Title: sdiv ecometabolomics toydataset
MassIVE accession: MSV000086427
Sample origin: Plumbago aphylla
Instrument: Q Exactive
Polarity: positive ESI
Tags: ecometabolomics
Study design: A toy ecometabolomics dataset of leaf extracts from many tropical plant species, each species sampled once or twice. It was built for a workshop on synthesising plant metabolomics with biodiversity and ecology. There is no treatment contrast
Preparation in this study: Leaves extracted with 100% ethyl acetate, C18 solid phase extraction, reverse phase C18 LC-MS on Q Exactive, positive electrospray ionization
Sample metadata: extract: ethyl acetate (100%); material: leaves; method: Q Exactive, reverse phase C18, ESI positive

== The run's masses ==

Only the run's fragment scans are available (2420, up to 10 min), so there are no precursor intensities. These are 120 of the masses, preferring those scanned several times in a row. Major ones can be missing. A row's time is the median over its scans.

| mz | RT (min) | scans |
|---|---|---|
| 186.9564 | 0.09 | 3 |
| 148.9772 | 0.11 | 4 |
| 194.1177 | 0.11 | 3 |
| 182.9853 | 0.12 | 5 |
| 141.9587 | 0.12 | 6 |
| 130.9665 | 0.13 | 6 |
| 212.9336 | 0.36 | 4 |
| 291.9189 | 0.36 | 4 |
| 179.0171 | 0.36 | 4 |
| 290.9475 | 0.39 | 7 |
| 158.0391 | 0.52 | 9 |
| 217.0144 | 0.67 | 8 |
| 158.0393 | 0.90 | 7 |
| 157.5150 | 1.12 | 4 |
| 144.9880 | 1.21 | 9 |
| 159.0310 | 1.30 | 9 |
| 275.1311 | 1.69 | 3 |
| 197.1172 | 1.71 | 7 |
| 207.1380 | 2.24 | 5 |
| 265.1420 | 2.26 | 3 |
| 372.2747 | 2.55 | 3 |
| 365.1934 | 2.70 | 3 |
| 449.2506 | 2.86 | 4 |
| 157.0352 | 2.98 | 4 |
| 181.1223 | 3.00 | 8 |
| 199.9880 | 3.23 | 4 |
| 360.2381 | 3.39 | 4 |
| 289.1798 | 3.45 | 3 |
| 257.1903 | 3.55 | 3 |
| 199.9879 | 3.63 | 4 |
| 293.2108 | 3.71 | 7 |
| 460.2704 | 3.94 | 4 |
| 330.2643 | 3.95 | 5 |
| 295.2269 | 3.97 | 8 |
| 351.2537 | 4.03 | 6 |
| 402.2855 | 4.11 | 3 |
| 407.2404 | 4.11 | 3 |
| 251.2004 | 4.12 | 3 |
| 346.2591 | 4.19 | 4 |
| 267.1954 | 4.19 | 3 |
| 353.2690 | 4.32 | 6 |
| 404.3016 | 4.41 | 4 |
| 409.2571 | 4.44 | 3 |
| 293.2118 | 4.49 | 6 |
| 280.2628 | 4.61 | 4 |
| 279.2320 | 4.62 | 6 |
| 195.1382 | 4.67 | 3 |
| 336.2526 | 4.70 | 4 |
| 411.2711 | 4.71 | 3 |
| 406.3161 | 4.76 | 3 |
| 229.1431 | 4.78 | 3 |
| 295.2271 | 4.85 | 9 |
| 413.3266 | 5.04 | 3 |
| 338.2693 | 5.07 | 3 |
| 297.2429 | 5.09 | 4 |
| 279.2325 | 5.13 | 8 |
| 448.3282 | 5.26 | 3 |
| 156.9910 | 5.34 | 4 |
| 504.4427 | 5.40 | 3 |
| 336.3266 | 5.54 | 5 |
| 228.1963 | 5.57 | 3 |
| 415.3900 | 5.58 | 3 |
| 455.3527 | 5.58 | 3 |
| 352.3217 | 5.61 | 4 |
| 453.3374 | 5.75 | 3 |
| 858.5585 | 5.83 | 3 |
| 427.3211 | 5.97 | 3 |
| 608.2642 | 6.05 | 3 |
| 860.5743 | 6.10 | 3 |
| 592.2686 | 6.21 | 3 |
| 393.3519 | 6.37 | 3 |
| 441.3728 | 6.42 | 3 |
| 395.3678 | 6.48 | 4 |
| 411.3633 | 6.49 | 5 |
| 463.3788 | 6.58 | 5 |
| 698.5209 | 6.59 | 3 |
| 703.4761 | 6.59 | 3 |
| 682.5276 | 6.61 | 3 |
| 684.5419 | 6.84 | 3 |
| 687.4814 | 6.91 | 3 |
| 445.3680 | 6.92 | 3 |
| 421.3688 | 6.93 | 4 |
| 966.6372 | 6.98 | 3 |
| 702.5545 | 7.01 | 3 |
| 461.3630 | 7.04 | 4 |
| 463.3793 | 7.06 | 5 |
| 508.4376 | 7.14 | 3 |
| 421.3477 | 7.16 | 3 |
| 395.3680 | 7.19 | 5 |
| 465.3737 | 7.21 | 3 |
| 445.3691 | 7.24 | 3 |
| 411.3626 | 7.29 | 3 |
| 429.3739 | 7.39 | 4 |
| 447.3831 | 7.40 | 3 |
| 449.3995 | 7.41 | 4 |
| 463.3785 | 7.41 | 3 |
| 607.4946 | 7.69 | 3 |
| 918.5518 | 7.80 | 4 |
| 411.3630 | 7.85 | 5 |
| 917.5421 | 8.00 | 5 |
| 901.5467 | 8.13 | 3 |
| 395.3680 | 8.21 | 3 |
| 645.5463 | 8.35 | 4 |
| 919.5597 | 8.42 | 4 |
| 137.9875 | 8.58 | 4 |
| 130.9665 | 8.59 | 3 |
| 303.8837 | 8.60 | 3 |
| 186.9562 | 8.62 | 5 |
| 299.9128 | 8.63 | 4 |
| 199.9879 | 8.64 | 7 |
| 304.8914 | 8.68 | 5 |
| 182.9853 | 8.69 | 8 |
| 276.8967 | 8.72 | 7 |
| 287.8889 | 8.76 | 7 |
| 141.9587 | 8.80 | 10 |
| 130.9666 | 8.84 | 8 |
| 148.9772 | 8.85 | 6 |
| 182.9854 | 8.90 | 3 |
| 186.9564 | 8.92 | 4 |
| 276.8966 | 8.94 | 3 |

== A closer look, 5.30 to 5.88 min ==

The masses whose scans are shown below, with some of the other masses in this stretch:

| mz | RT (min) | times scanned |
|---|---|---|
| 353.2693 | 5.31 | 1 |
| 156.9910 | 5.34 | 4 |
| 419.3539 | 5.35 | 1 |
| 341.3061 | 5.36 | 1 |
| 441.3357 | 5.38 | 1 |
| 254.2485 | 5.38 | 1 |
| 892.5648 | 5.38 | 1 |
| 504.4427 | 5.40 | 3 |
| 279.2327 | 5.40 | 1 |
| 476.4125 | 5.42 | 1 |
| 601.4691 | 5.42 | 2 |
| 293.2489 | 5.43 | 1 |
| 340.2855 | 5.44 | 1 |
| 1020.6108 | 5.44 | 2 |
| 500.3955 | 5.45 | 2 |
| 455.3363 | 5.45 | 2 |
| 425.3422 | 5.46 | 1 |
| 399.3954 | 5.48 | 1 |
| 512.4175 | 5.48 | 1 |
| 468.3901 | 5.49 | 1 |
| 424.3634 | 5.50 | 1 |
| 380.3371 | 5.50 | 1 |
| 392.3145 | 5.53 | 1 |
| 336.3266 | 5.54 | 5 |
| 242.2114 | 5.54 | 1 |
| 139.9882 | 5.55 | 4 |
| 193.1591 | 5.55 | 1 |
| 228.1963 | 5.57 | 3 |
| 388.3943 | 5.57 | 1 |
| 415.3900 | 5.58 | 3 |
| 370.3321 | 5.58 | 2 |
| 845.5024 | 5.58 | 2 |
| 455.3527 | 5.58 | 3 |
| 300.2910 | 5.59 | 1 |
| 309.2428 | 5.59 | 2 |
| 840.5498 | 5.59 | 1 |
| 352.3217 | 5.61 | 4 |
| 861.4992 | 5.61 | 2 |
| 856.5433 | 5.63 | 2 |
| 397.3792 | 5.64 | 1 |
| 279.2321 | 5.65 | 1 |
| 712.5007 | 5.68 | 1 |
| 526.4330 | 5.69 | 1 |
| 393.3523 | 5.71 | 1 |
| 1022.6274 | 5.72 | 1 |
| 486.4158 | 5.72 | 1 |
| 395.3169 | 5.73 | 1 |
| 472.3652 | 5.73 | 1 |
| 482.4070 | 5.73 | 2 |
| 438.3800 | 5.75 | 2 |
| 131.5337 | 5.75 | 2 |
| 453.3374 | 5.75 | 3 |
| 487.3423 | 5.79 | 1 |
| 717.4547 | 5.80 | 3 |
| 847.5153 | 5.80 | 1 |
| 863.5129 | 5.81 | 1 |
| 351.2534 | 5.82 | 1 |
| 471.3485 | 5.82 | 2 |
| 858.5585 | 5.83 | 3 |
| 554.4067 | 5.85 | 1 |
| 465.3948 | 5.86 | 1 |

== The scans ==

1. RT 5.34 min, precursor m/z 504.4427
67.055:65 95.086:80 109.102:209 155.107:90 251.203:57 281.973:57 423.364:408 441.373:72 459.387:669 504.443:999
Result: Ion formula probably C32H58NO3+. (p = 0.72).
Annotated peaks: 67.055 = C5H7+; 95.086 = C7H11+; 109.102 = C8H13+; 155.107 = C9H15O2+; 251.203 = C16H27O2+; 423.364 = C30H47O+; 441.373 = C30H49O2+; 459.387 = C30H51O3+ (C2H7N lost); 504.443 = precursor

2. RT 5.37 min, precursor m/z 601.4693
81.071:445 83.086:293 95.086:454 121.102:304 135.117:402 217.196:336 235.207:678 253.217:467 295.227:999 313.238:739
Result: Tentative formulas, best first: C34H65O8+, score 0.54. Top candidate: [M+H]+ of C34H64O8. Assuming C34H65O8+: peaks explained: 313.238 C18H33O4+, 295.227 C18H31O3+, 253.217 C16H29O2+, 235.207 C16H27O+, 217.196 C16H25+, 135.117 C10H15+, 121.102 C9H13+, 95.086 C7H11+, 83.086 C6H11+, 81.071 C6H9+.

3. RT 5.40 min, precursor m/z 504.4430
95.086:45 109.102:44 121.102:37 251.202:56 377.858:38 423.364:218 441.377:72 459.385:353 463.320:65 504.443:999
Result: Composition C32H58NO3+; not identified further. (p = 0.97).
Annotated peaks: 95.086 = C7H11+; 109.102 = C8H13+; 121.102 = C9H13+; 251.202 = C16H27O2+; 423.364 = C30H47O+; 441.377 = C30H49O2+; 459.385 = C30H51O3+ (C2H7N lost); 504.443 = precursor

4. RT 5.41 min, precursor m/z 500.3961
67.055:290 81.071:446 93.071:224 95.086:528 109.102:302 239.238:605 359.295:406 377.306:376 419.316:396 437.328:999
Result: Low-mass fragments fit 109.102 C8H13+, 95.086 C7H11+, 93.071 C7H9+, 81.071 C6H9+, 67.055 C5H7+.

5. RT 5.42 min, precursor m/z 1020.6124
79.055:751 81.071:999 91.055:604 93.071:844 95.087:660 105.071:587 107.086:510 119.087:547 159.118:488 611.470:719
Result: Low-mass fragments fit 159.118 C12H15+, 119.087 C9H11+, 107.086 C8H11+, 105.071 C8H9+, 95.087 C7H11+, 93.071 C7H9+, 91.055 C7H7+, 81.071 C6H9+, 79.055 C6H7+. Commonly read as 91.055 (benzyl or tropylium), though other structures fit.

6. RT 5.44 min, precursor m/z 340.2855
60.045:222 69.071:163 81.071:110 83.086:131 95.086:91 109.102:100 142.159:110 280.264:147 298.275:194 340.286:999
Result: Likely formula C20H37NO3 ([M+H]+, ion C20H38NO3+). (p = 0.79). Likely class: Fatty Acyls.
Annotated peaks: 60.045 = C2H6NO+; 69.071 = C5H9+; 81.071 = C6H9+; 83.086 = C6H11+; 95.086 = C7H11+; 109.102 = C8H13+; 142.159 = C9H20N+; 280.264 = C18H34NO+ (C2H4O2 lost); 298.275 = C18H36NO2+ (C2H2O lost); 340.286 = precursor

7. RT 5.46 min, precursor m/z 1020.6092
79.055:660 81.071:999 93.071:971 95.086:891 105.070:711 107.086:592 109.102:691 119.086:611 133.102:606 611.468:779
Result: Low-mass fragments fit 119.086 C9H11+, 109.102 C8H13+, 107.086 C8H11+, 105.070 C8H9+, 95.086 C7H11+, 93.071 C7H9+, 81.071 C6H9+, 79.055 C6H7+.

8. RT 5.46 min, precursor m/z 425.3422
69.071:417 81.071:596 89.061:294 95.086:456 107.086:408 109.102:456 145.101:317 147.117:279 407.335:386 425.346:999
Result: Composition C29H45O2+; not identified further. (p = 0.90).
Annotated peaks: 69.071 = C5H9+; 81.071 = C6H9+; 95.086 = C7H11+; 107.086 = C8H11+; 109.102 = C8H13+; 145.101 = C11H13+; 147.117 = C11H15+; 407.335 = C29H43O+ (H2O lost); 425.346 = precursor

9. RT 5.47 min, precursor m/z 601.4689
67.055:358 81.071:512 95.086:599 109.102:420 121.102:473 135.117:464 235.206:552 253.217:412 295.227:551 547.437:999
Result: Ion formula probably C30H66NO10+. The selected precursor is its M+1 isotope peak. (p = 0.51)

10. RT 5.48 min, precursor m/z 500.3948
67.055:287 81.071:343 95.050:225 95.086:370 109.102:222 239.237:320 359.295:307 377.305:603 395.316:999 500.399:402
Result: Ion formula probably C28H54NO6+. (p = 0.55).
Annotated peaks: 67.055 = C5H7+; 81.071 = C6H9+; 95.050 = C6H7O+; 95.086 = C7H11+; 109.102 = C8H13+; 239.237 = C16H31O+; 395.316 = C24H43O4+; 500.399 = precursor

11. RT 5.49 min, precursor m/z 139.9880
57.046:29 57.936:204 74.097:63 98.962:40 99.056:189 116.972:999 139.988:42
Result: Likely inorganic or metal-containing ion. This scan alone may not settle the call. (p = 0.73)

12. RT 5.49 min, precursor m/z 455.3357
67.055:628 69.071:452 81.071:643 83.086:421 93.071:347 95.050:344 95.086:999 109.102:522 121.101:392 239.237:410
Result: Ion C26H47O6+; neutral C26H46O6, RDBE 4; structure open.
Annotated peaks: 67.055 = C5H7+; 69.071 = C5H9+; 81.071 = C6H9+; 83.086 = C6H11+; 93.071 = C7H9+; 95.050 = C6H7O+; 95.086 = C7H11+; 109.102 = C8H13+; 121.101 = C9H13+; 239.237 = C16H31O+

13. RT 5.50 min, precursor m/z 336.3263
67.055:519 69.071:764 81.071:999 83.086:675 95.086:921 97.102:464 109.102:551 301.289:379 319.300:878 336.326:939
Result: Composition C22H42NO+; not identified further. (p = 0.99).
Annotated peaks: 67.055 = C5H7+; 69.071 = C5H9+; 81.071 = C6H9+; 83.086 = C6H11+; 95.086 = C7H11+; 97.102 = C7H13+; 109.102 = C8H13+; 301.289 = C22H37+ (H2O + NH3 lost); 319.300 = C22H39O+ (NH3 lost); 336.326 = precursor

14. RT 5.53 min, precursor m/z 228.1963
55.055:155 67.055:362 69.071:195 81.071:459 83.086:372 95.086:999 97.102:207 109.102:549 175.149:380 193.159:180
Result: Composition C13H26NO2+; not identified further. (p = 1.00). Likely class: Fatty Acyls.
Annotated peaks: 55.055 = C4H7+; 67.055 = C5H7+; 69.071 = C5H9+; 81.071 = C6H9+; 83.086 = C6H11+; 95.086 = C7H11+; 97.102 = C7H13+; 109.102 = C8H13+; 175.149 = C13H19+ (2 H2O + NH3 lost); 193.159 = C13H21O+ (H2O + NH3 lost)

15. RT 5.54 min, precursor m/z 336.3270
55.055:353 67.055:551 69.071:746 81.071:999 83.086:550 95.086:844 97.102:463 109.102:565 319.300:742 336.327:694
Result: Composition C22H42NO+; not identified further. (p = 0.99).
Annotated peaks: 55.055 = C4H7+; 67.055 = C5H7+; 69.071 = C5H9+; 81.071 = C6H9+; 83.086 = C6H11+; 95.086 = C7H11+; 97.102 = C7H13+; 109.102 = C8H13+; 319.300 = C22H39O+ (NH3 lost); 336.327 = precursor

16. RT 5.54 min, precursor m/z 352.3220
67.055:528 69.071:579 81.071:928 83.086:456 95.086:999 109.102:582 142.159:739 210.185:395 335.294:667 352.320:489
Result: Composition C22H42NO2+; not identified further. (p = 0.93).
Annotated peaks: 67.055 = C5H7+; 69.071 = C5H9+; 81.071 = C6H9+; 83.086 = C6H11+; 95.086 = C7H11+; 109.102 = C8H13+; 142.159 = C9H20N+; 210.185 = C13H24NO+; 335.294 = C22H39O2+ (NH3 lost); 352.320 = precursor

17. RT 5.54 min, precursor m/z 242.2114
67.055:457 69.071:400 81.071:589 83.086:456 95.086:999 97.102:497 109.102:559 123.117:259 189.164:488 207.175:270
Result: Composition C14H28NO2+; not identified further. (p = 0.99).
Annotated peaks: 67.055 = C5H7+; 69.071 = C5H9+; 81.071 = C6H9+; 83.086 = C6H11+; 95.086 = C7H11+; 97.102 = C7H13+; 109.102 = C8H13+; 123.117 = C9H15+; 189.164 = C14H21+ (2 H2O + NH3 lost); 207.175 = C14H23O+ (H2O + NH3 lost)

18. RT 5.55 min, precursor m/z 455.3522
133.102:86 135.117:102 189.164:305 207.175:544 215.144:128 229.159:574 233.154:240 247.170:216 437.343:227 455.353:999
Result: Composition C30H47O3+; not identified further. (p = 1.00). Likely class: Prenol lipids.
Annotated peaks: 135.117 = C10H15+; 189.164 = C14H21+; 207.175 = C14H23O+; 215.144 = C15H19O+; 229.159 = C16H21O+; 233.154 = C15H21O2+; 247.170 = C16H23O2+; 437.343 = C30H45O2+ (H2O lost); 455.353 = precursor

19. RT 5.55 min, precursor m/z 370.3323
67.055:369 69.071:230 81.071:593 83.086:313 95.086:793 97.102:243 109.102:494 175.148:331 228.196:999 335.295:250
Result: Likely formula C22H43NO3 ([M+H]+, ion C22H44NO3+). (p = 0.83).
Annotated peaks: 67.055 = C5H7+; 69.071 = C5H9+; 81.071 = C6H9+; 83.086 = C6H11+; 95.086 = C7H11+; 97.102 = C7H13+; 109.102 = C8H13+; 175.148 = C13H19+; 228.196 = C13H26NO2+; 335.295 = C22H39O2+ (H2O + NH3 lost)

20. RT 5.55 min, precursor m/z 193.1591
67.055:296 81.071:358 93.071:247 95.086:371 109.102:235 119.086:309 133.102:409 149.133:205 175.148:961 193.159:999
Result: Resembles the [M+H-2H2O]+ spectrum of 12-Hydroxy lauric acid (O=C(O)CCCCCCCCCCCO, m/z 181.1587); the precursor differs by +C. Ion formula C13H21O+. The formula is firmer than the structure.
Annotated peaks: 67.055 = C5H7+; 81.071 = C6H9+; 93.071 = C7H9+; 95.086 = C7H11+ (C6H10O lost); 109.102 = C8H13+ (C5H8O lost); 119.086 = C9H11+ (C4H10O lost); 149.133 = C11H17+ (C2H4O lost); 175.148 = C13H19+ (H2O lost); 193.159 = precursor

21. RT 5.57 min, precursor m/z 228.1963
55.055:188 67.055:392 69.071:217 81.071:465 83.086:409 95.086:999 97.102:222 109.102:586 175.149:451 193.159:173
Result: Composition C13H26NO2+; not identified further. (p = 1.00). Likely class: Fatty Acyls.
Annotated peaks: 55.055 = C4H7+; 67.055 = C5H7+; 69.071 = C5H9+; 81.071 = C6H9+; 83.086 = C6H11+; 95.086 = C7H11+; 97.102 = C7H13+; 109.102 = C8H13+; 175.149 = C13H19+ (2 H2O + NH3 lost); 193.159 = C13H21O+ (H2O + NH3 lost)

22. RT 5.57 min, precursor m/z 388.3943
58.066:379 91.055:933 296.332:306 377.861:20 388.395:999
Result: [M]+ of C27H50N: N-Benzyldimethylstearyl ammonium, CCCCCCCCCCCCCCCCCC[N+](C)(C)Cc1ccccc1, or an isomer much like it. (p = 0.97). Likely class: Benzene and substituted derivatives.
Annotated peaks: 58.066 = C3H8N+; 91.055 = C7H7+; 296.332 = C20H42N+ (C7H8 lost); 388.395 = precursor

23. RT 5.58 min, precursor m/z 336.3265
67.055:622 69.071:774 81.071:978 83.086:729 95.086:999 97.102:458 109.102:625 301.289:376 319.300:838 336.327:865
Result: Composition C22H42NO+; not identified further. (p = 0.99).
Annotated peaks: 67.055 = C5H7+; 69.071 = C5H9+; 81.071 = C6H9+; 83.086 = C6H11+; 95.086 = C7H11+; 97.102 = C7H13+; 109.102 = C8H13+; 301.289 = C22H37+ (H2O + NH3 lost); 319.300 = C22H39O+ (NH3 lost); 336.327 = precursor

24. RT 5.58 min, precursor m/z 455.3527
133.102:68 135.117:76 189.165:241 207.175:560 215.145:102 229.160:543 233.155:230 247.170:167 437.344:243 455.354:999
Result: Composition C30H47O3+; not identified further. (p = 1.00). Likely class: Prenol lipids.
Annotated peaks: 135.117 = C10H15+; 189.165 = C14H21+; 207.175 = C14H23O+; 215.145 = C15H19O+; 229.160 = C16H21O+; 233.155 = C15H21O2+; 247.170 = C16H23O2+; 437.344 = C30H45O2+ (H2O lost); 455.354 = precursor

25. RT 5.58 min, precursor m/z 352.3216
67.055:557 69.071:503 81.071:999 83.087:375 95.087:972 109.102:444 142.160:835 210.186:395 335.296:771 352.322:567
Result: Comes out with scan 19, and the two masses fit one molecule, C22H43NO3, as [M+H]+ there and [M+H-H2O]+ here. So this ion is probably C22H42NO2+.
Annotated peaks: 67.055 = C5H7+; 69.071 = C5H9+; 81.071 = C6H9+; 83.087 = C6H11+; 95.087 = C7H11+; 109.102 = C8H13+; 142.160 = C9H20N+; 210.186 = C13H24NO+; 335.296 = C22H39O2+ (NH3 lost); 352.322 = precursor

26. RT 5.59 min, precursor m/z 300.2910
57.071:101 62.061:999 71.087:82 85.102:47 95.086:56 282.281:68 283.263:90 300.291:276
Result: [M+H]+ of Palmitoylethanolamide (C18H37NO2); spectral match. CCCCCCCCCCCCCCCC(=O)NCCO The spectrum does not place double bonds or branches. Class: Organic acids and derivatives / Carboximidic acids and derivatives.
Annotated peaks: 57.071 = C4H9+; 62.061 = C2H8NO+; 71.087 = C5H11+; 85.102 = C6H13+; 95.086 = C7H11+; 282.281 = C18H36NO+ (H2O lost); 283.263 = C18H35O2+ (NH3 lost); 300.291 = precursor

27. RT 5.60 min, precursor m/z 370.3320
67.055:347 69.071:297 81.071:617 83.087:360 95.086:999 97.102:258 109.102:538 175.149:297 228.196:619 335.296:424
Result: Likely formula C22H43NO3 ([M+H]+, ion C22H44NO3+). (p = 0.82).
Annotated peaks: 67.055 = C5H7+; 69.071 = C5H9+; 81.071 = C6H9+; 83.087 = C6H11+; 95.086 = C7H11+; 97.102 = C7H13+; 109.102 = C8H13+; 175.149 = C13H19+; 228.196 = C13H26NO2+; 335.296 = C22H39O2+ (H2O + NH3 lost)

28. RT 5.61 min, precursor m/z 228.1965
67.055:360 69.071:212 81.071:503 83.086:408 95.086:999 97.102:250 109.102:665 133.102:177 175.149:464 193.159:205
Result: Composition C13H26NO2+; not identified further. (p = 1.00). Likely class: Fatty Acyls.
Annotated peaks: 67.055 = C5H7+; 69.071 = C5H9+; 81.071 = C6H9+; 83.086 = C6H11+; 95.086 = C7H11+; 97.102 = C7H13+; 109.102 = C8H13+; 175.149 = C13H19+ (2 H2O + NH3 lost); 193.159 = C13H21O+ (H2O + NH3 lost)

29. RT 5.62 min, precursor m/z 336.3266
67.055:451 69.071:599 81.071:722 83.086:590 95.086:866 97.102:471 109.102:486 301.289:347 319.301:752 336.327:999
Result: Composition C22H42NO+; not identified further. (p = 0.99).
Annotated peaks: 67.055 = C5H7+; 69.071 = C5H9+; 81.071 = C6H9+; 83.086 = C6H11+; 95.086 = C7H11+; 97.102 = C7H13+; 109.102 = C8H13+; 301.289 = C22H37+ (H2O + NH3 lost); 319.301 = C22H39O+ (NH3 lost); 336.327 = precursor

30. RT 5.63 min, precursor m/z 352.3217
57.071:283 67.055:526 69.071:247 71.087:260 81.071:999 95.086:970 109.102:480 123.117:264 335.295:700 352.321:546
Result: Comes out with scan 19, and together they fit one molecule, C22H43NO3, as [M+H]+ there and [M+H-H2O]+ here. So this ion is probably C22H42NO2+.
Annotated peaks: 57.071 = C4H9+; 67.055 = C5H7+; 69.071 = C5H9+; 71.087 = C5H11+; 81.071 = C6H9+; 95.086 = C7H11+; 109.102 = C8H13+; 123.117 = C9H15+; 335.295 = C22H39O2+ (NH3 lost); 352.321 = precursor

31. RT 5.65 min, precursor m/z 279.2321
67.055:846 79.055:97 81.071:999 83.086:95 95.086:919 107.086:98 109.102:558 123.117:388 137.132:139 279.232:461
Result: Composition C18H31O2+; not identified further. (p = 1.00). Likely class: Fatty Acyls.
Annotated peaks: 67.055 = C5H7+; 79.055 = C6H7+; 81.071 = C6H9+; 83.086 = C6H11+; 95.086 = C7H11+; 107.086 = C8H11+; 109.102 = C8H13+; 123.117 = C9H15+; 137.132 = C10H17+; 279.232 = precursor

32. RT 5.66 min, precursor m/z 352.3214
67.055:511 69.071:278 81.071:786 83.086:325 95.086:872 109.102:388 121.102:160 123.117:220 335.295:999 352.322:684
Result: Appears at about the same time as scan 19, and together they fit one molecule, C22H43NO3, as [M+H]+ there and [M+H-H2O]+ here. That would make the ion C22H42NO2+.
Annotated peaks: 67.055 = C5H7+; 69.071 = C5H9+; 81.071 = C6H9+; 83.086 = C6H11+; 95.086 = C7H11+; 109.102 = C8H13+; 121.102 = C9H13+; 123.117 = C9H15+; 335.295 = C22H39O2+ (NH3 lost); 352.322 = precursor

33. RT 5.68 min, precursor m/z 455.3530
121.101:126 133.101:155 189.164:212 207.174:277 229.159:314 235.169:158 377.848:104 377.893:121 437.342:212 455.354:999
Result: Composition C30H47O3+; not identified further. (p = 1.00).
Annotated peaks: 121.101 = C9H13+; 189.164 = C14H21+; 207.174 = C14H23O+; 229.159 = C16H21O+; 235.169 = C15H23O2+; 437.342 = C30H45O2+ (H2O lost); 455.354 = precursor

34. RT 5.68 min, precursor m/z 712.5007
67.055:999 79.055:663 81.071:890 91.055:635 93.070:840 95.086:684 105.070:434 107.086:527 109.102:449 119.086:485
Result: Low-mass fragments fit 119.086 C9H11+, 109.102 C8H13+, 107.086 C8H11+, 105.070 C8H9+, 95.086 C7H11+, 93.070 C7H9+, 91.055 C7H7+, 81.071 C6H9+, 79.055 C6H7+, 67.055 C5H7+. Commonly read as 91.055 (benzyl or tropylium), though other structures fit. Tentative formulas, best first: C39H70NO10+, score 0.26.

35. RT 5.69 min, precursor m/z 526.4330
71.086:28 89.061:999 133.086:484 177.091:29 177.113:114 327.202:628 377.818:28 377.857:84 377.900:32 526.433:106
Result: Likely formula C27H56O8 ([M+NH4]+, ion C27H60NO8+). (p = 0.97). Likely class: Organooxygen compounds.
Candidates for C27H56O8 [M+NH4]+, with the chance of each: CCCCCCCCCCCCCOCCOCCOCCOCCOCCOCCOCCO 0.19; CCCCCCCCCCCC(C)OCCOCCOCCOCCOCCOCCOCCO (in silico) 0.10; none of these 0.71
Annotated peaks: 327.202 = C14H31O8+; 526.433 = precursor

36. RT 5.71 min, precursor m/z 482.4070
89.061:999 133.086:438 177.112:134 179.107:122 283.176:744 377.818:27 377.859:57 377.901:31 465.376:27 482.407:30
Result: Likely formula C25H52O7 ([M+NH4]+, ion C25H56NO7+). (p = 0.92). Likely class: Organooxygen compounds.
Candidates for C25H52O7 [M+NH4]+, with the chance of each: CCCCCCCCCCCCCOCCOCCOCCOCCOCCOCCO 0.28; CCCCCCCCCCCC(C)OCCOCCOCCOCCOCCOCCO (in silico) 0.06; none of these 0.66
Annotated peaks: 179.107 = C11H15O2+; 283.176 = C12H27O7+; 482.407 = precursor

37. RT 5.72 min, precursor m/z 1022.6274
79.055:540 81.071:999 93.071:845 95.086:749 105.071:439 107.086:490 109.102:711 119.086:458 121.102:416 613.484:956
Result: Low-mass fragments fit 121.102 C9H13+, 119.086 C9H11+, 109.102 C8H13+, 107.086 C8H11+, 105.071 C8H9+, 95.086 C7H11+, 93.071 C7H9+, 81.071 C6H9+, 79.055 C6H7+.

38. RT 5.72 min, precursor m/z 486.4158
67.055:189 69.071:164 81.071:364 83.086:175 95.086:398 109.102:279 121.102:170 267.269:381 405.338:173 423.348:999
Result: Ion formula probably C28H56NO5+. (p = 0.80).
Annotated peaks: 67.055 = C5H7+; 69.071 = C5H9+; 81.071 = C6H9+; 83.086 = C6H11+; 95.086 = C7H11+; 109.102 = C8H13+; 121.102 = C9H13+; 267.269 = C18H35O+; 405.338 = C26H45O3+; 423.348 = C26H47O4+

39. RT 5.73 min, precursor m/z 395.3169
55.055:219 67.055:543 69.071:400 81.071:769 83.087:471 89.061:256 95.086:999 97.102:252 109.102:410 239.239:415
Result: Composition C24H43O4+; not identified further. (p = 1.00).
Annotated peaks: 55.055 = C4H7+; 67.055 = C5H7+; 69.071 = C5H9+; 81.071 = C6H9+; 83.087 = C6H11+; 95.086 = C7H11+; 97.102 = C7H13+; 109.102 = C8H13+; 239.239 = C16H31O+

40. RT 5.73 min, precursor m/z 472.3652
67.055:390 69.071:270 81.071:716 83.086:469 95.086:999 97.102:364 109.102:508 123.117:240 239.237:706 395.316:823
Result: Ion formula probably C26H50NO6+. (p = 0.55).
Annotated peaks: 67.055 = C5H7+; 69.071 = C5H9+; 81.071 = C6H9+; 83.086 = C6H11+; 95.086 = C7H11+; 97.102 = C7H13+; 109.102 = C8H13+; 123.117 = C9H15+; 239.237 = C16H31O+; 395.316 = C24H43O4+ (C2H7NO2 lost)

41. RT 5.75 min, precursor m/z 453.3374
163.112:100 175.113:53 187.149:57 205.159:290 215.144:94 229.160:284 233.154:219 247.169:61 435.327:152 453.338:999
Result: Composition C30H45O3+; not identified further. (p = 0.92).
Annotated peaks: 163.112 = C11H15O+; 175.113 = C12H15O+; 187.149 = C14H19+; 205.159 = C14H21O+; 215.144 = C15H19O+; 229.160 = C16H21O+; 233.154 = C15H21O2+; 247.169 = C16H23O2+; 435.327 = C30H43O2+ (H2O lost); 453.338 = precursor

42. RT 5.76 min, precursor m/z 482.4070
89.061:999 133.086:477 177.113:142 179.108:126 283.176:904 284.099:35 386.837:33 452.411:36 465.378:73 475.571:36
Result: Likely formula C25H52O7 ([M+NH4]+, ion C25H56NO7+). (p = 0.91). Likely class: Organooxygen compounds.
Candidates for C25H52O7 [M+NH4]+, with the chance of each: CCCCCCCCCCCCCOCCOCCOCCOCCOCCOCCO 0.28; CCCCCCCCCCCC(C)OCCOCCOCCOCCOCCOCCO (in silico) 0.06; none of these 0.66
Annotated peaks: 179.108 = C11H15O2+; 283.176 = C12H27O7+; 465.378 = C25H53O7+ (NH3 lost)

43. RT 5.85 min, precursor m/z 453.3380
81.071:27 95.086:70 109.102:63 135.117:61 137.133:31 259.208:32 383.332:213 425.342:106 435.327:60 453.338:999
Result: Composition C30H45O3+; not identified further. (p = 1.00).
Annotated peaks: 81.071 = C6H9+; 95.086 = C7H11+; 109.102 = C8H13+; 135.117 = C10H15+; 137.133 = C10H17+; 259.208 = C18H27O+; 383.332 = C27H43O+ (C3H2O2 lost); 425.342 = C29H45O2+ (CO lost); 435.327 = C30H43O2+ (H2O lost); 453.338 = precursor

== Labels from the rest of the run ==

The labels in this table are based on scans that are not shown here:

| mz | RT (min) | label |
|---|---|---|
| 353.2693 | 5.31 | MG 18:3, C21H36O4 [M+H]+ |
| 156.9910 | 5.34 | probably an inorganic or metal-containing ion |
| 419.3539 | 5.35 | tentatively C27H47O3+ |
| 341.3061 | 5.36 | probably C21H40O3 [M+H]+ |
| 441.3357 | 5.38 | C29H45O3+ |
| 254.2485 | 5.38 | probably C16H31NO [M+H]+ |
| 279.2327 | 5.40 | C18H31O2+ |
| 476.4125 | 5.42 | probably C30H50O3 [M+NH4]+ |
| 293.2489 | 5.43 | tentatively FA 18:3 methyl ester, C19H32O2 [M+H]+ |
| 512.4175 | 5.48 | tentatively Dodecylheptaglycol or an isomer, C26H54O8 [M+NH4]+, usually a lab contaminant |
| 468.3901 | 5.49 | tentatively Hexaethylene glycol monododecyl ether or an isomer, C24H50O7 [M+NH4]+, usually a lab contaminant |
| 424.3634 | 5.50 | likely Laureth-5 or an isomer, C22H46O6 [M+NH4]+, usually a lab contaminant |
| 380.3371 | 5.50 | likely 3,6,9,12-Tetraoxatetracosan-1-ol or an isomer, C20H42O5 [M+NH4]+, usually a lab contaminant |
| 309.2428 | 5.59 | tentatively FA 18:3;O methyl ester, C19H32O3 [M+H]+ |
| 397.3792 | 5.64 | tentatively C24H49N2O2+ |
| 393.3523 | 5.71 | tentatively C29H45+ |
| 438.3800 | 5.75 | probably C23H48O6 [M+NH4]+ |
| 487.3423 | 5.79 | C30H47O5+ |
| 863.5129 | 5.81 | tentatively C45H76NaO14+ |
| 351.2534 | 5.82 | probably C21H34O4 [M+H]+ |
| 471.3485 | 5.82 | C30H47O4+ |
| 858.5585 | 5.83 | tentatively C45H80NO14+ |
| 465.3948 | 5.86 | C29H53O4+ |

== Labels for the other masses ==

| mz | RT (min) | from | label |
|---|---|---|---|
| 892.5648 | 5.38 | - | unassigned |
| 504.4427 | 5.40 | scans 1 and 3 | tentatively C32H58NO3+ |
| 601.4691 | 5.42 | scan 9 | perhaps an isotope peak of C30H66NO10+ |
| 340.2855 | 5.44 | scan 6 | probably C20H37NO3 [M+H]+ |
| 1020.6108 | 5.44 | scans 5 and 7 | unassigned |
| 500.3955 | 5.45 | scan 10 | tentatively C28H54NO6+ |
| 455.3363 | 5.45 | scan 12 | C26H47O6+ |
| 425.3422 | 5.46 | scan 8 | C29H45O2+ |
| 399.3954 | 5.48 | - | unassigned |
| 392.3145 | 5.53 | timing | probably [M+Na]+ of the molecule that gives 370.3321 (C22H43NO3) |
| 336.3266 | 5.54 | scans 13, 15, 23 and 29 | C22H42NO+ |
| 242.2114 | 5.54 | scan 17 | C14H28NO2+ |
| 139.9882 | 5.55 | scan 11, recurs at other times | probably an inorganic or metal-containing ion (perhaps background, or a peak's tail) |
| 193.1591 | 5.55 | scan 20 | C13H21O+ |
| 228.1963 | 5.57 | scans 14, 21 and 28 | C13H26NO2+ |
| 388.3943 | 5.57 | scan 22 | N-Benzyldimethylstearyl ammonium or an isomer, C27H50N [M]+, usually a lab contaminant |
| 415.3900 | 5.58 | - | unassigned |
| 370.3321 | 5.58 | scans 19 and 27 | probably C22H43NO3 [M+H]+ |
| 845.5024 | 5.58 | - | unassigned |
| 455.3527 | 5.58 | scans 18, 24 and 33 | C30H47O3+ |
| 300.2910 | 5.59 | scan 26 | putatively Palmitoylethanolamide or an isomer, C18H37NO2 [M+H]+ |
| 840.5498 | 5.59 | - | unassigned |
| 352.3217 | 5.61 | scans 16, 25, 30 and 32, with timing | probably [M+H-H2O]+ of the molecule that gives 370.3321 (C22H43NO3) |
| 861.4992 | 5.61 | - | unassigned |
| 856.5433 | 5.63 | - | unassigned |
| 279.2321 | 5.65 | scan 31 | C18H31O2+ |
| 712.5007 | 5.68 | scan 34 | unassigned |
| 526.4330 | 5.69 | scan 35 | probably C27H56O8 [M+NH4]+ |
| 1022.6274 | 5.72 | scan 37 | unassigned |
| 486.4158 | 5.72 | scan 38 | tentatively C28H56NO5+ |
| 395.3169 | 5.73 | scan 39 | C24H43O4+ |
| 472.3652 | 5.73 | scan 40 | tentatively C26H50NO6+ |
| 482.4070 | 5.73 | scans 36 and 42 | probably C25H52O7 [M+NH4]+ |
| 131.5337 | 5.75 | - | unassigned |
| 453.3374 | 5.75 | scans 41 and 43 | C30H45O3+ |
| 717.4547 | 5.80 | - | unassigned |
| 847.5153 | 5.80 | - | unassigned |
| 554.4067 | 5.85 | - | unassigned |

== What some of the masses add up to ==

- At 5.58 min, 3 masses probably come from one molecule, C22H43NO3: 370.3321 [M+H]+, 392.3145 [M+Na]+ and 352.3217 [M+H-H2O]+.